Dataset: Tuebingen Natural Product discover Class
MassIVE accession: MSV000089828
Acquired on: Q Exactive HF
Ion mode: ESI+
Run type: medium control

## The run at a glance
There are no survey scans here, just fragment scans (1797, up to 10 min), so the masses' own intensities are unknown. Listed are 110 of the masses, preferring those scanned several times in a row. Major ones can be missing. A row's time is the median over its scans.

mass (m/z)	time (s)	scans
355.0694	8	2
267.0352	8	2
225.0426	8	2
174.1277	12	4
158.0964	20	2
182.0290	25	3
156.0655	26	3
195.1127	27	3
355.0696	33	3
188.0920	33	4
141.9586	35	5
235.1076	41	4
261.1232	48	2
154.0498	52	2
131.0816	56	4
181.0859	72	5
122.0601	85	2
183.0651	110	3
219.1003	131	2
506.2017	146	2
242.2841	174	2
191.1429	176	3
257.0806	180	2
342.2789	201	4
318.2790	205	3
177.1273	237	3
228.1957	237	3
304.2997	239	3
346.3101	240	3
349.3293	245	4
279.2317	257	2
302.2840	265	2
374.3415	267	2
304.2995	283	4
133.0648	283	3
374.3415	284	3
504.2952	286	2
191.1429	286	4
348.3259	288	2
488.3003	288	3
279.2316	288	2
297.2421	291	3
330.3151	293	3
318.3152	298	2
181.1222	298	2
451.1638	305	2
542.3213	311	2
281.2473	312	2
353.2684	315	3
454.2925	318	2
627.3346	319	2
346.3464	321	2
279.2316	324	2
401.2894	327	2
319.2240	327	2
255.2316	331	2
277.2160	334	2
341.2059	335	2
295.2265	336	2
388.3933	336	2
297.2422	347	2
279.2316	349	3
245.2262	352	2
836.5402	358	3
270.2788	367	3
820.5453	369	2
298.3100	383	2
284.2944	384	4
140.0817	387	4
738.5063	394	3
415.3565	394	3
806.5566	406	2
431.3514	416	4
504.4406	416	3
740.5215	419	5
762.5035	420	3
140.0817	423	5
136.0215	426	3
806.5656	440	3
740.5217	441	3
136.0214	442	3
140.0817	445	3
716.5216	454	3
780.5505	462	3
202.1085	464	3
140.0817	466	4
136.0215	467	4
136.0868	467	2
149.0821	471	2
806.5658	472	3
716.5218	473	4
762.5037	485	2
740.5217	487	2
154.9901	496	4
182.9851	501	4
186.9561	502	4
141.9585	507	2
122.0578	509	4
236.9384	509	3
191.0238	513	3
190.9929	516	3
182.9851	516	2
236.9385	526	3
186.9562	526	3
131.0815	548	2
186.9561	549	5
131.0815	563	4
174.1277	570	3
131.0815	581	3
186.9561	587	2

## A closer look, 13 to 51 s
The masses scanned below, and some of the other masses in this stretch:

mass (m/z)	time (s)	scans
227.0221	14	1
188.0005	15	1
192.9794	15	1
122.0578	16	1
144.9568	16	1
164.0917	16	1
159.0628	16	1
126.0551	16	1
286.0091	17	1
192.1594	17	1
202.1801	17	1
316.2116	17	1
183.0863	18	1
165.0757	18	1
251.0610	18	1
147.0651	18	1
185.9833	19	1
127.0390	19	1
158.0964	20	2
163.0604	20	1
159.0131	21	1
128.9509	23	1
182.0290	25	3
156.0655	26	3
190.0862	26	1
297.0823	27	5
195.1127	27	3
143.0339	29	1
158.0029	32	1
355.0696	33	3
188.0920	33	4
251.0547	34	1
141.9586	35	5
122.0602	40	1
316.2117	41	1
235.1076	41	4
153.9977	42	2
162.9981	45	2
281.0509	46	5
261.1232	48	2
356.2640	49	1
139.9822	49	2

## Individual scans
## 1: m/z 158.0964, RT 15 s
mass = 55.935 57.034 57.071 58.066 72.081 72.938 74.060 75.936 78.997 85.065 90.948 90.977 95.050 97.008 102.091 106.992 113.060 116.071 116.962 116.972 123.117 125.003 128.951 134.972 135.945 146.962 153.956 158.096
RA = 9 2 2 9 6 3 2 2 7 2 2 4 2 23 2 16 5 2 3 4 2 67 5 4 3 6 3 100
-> No confident formula. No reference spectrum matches.

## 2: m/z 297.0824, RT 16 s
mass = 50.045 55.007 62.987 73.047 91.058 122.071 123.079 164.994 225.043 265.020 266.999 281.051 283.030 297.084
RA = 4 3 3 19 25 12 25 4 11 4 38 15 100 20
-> Probably not a sample metabolite as such: iron adduct ion, FeC10H25O4S+.

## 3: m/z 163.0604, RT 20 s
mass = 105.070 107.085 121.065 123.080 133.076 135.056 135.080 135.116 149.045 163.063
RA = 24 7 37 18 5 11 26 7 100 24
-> Likely siloxane background ion.

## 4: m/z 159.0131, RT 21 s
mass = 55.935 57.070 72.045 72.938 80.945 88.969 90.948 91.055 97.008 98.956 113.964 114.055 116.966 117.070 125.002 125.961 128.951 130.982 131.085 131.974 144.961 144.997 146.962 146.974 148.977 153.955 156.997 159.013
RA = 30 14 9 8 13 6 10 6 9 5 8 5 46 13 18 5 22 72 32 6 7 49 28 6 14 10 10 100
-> Likely inorganic or metal-containing ion.

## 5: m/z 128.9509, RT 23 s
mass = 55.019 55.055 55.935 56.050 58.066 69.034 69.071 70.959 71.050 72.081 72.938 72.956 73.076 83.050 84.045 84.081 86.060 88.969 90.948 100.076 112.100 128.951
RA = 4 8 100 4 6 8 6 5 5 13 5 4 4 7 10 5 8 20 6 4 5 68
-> Probably not a sample metabolite as such: iron adduct ion, FeC2H3NO2+.

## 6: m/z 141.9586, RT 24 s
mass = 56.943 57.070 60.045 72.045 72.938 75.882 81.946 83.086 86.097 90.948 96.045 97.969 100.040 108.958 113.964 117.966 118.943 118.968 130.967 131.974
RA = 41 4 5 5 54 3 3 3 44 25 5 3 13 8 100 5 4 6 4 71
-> Likely inorganic or metal-containing ion.

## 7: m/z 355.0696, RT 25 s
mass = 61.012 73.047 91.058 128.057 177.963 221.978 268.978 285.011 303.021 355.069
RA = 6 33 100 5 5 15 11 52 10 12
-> Likely siloxane background ion.

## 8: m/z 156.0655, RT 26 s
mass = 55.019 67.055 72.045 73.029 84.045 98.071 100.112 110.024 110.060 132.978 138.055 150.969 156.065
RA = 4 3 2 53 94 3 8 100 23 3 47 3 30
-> Assigned ions: 138.055 C7H8NO2+, 110.060 C6H8NO+, 110.024 C5H4NO2+, 84.045 C4H6NO+, 73.029 C3H5O2+. Likely formula C7H9NO3 ([M+H]+, ion C7H10NO3+).

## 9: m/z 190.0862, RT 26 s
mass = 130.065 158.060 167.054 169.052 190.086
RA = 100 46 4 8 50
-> Fragments: 158.060 C10H8NO+, 130.065 C9H8N+. Likely formula C11H11NO2 ([M+H]+, ion C11H12NO2+).
Ranked candidates for C11H11NO2 [M+H]+: 5-(methoxymethyl)quinolin-8-ol, COCc1ccc(O)c2ncccc12 (11%) | methyl 1-methyl-1H-indole-3-carboxylate, COC(=O)c1cn(C)c2ccccc12 (3%) | other (86%)

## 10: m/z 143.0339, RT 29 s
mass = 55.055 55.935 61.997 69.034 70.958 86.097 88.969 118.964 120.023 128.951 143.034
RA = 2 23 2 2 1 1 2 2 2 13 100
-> Losses from the precursor: C2H2O3 to 69.034. By mass alone: 69.034 C4H5O+, 55.055 C4H7+. No confident formula. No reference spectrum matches.

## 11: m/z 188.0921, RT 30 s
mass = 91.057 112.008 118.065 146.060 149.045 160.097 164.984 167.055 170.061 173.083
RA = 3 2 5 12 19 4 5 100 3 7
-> Likely siloxane background ion.

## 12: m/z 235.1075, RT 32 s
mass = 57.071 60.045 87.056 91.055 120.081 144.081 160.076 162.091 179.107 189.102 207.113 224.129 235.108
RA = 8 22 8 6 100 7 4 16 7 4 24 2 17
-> Losses from the precursor: CO to 207.113. Assigned ions: 207.113 C11H15N2O2+, 162.091 C10H12NO+, 120.081 C8H10N+, 60.045 C2H6NO+. [M+H]+ of C12H14N2O3; a weak lead is CYCLO(-PHE-SER), O=C1NC(Cc2ccccc2)C(=O)NC1CO or something close to it. Class: Carboxylic acids and derivatives.

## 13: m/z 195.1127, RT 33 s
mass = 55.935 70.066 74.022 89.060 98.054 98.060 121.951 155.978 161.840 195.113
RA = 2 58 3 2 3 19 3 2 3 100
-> Fragment formulas: 98.060 C5H8NO+, 70.066 C4H8N+. [M+H]+ of C10H14N2O2; a weak lead is O=C1C2CCCN2C(=O)C2CCCN12 or something close to it. Class: Carboxylic acids and derivatives.

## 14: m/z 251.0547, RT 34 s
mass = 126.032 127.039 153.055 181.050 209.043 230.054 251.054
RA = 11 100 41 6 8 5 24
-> Peaks explained: 181.050 C9H9O4+, 153.055 C8H9O3+, 127.039 C6H7O3+. Likely formula C12H10O6 ([M+H]+, ion C12H11O6+).
Ranked candidates for C12H10O6 [M+H]+: Diphlorethol, Oc1cc(O)cc(Oc2c(O)cc(O)cc2O)c1 (17%) | O=c1ccoc(CCc2occc(=O)c2O)c1O (in silico) (4%) | other (79%)

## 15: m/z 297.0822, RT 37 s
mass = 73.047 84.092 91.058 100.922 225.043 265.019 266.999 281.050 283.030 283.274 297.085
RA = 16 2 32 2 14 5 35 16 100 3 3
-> Probably not a sample metabolite as such: iron adduct ion, FeC10H25O4S+.

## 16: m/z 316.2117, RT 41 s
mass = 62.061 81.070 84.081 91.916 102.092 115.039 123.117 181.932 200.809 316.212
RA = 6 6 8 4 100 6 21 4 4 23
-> Fragment formulas: 123.117 C9H15+, 115.039 C5H7O3+, 102.092 C5H12NO+, 84.081 C5H10N+, 81.070 C6H9+, 62.061 C2H8NO+. Likely formula C16H29NO5 ([M+H]+, ion C16H30NO5+). Class: Fatty Acyls.
Ranked candidates for C16H29NO5 [M+H]+: COC(=O)CCC(=O)OCCN1C(C)(C)CC(O)CC1(C)C (11%) | CC1(C)CC(OC(=O)CCCC(=O)O)CC(C)(C)N1CCO (in silico) (3%) | COC(=O)CCC(=O)OC1CC(C)(C)N(CCO)C(C)(C)C1 (in silico) (3%) | other (83%)

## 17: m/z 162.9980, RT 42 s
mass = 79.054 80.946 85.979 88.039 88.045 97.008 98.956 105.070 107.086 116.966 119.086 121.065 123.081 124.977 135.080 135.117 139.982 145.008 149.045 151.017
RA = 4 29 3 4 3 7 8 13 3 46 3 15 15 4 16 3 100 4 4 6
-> Likely inorganic or metal-containing ion.

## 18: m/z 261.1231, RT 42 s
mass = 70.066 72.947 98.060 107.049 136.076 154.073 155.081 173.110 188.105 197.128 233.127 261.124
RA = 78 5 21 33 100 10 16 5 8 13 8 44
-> Diagnostic: 136.076 tyrosine immonium, 107.049 hydroxybenzyl, 70.066 pyrrolinium (proline/pyrrolidine immonium). [M+H]+ of cyclo(tyrosyl-prolyl) (C14H16N2O3); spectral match. O=C1C(Cc2ccc(O)cc2)N=C(O)C2CCCN12. (Carboxylic acids and derivatives)

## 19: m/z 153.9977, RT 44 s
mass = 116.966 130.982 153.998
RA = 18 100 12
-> Likely inorganic or metal-containing ion.

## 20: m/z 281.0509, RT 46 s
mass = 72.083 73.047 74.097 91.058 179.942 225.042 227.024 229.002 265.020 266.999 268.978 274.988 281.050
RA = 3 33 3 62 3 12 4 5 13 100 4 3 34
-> Likely siloxane background ion.

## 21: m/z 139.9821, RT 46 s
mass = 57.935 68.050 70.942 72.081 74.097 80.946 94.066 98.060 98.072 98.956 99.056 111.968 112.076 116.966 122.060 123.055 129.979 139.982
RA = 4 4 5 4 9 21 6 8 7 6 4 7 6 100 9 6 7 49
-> Likely inorganic or metal-containing ion.

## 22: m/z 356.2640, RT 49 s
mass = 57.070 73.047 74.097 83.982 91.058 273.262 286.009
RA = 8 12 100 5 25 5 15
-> By mass alone: 74.097 C4H12N+, 57.070 C4H9+. No confident formula. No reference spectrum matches.

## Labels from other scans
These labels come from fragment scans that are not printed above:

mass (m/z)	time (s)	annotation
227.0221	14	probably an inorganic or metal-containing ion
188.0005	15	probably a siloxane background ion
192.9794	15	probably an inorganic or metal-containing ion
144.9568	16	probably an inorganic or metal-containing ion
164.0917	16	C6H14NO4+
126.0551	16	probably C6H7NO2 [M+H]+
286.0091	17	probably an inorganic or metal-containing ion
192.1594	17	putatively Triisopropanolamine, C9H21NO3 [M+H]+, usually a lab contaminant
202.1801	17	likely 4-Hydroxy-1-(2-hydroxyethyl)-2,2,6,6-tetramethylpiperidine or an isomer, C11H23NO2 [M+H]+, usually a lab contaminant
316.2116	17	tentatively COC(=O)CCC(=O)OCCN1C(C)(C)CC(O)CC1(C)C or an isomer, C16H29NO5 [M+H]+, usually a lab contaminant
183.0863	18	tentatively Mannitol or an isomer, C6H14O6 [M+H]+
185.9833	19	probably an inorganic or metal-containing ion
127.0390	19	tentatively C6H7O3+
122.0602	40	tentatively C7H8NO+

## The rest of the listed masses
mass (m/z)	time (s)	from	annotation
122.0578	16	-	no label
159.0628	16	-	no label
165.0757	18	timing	probably [M+H-H2O]+ of the molecule that gives 183.0863 (tentatively Mannitol or an isomer)
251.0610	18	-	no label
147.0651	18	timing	probably [M+H-2H2O]+ of the molecule that gives 183.0863 (tentatively Mannitol or an isomer)
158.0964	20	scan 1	no label
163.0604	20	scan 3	probably a siloxane background ion
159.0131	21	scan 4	probably an inorganic or metal-containing ion
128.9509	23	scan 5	probably an iron adduct ion
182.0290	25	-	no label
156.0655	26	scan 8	probably C7H9NO3 [M+H]+
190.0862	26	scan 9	probably C11H11NO2 [M+H]+
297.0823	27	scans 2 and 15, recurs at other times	probably an iron adduct ion (perhaps background, or a peak's tail)
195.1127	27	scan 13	tentatively O=C1C2CCCN2C(=O)C2CCCN12 or an isomer, C10H14N2O2 [M+H]+
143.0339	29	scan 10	no label
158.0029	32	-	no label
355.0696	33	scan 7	probably a siloxane background ion
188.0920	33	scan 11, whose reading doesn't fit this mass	no label
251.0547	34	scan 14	probably C12H10O6 [M+H]+
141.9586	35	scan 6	probably an inorganic or metal-containing ion
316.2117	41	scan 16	probably C16H29NO5 [M+H]+
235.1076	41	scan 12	tentatively CYCLO(-PHE-SER) or an isomer, C12H14N2O3 [M+H]+
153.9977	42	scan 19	probably an inorganic or metal-containing ion
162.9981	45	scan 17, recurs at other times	probably an inorganic or metal-containing ion (perhaps background, or a peak's tail)
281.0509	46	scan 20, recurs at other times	probably a siloxane background ion (perhaps background, or a peak's tail)
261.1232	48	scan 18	putatively cyclo(tyrosyl-prolyl), C14H16N2O3 [M+H]+
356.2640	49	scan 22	no label
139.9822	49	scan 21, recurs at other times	probably an inorganic or metal-containing ion (perhaps background, or a peak's tail)

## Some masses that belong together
- At 18 s, 3 masses probably come from one molecule, tentatively Mannitol or an isomer (C6H14O6): 183.0863 [M+H]+, 165.0757 [M+H-H2O]+ and 147.0651 [M+H-2H2O]+.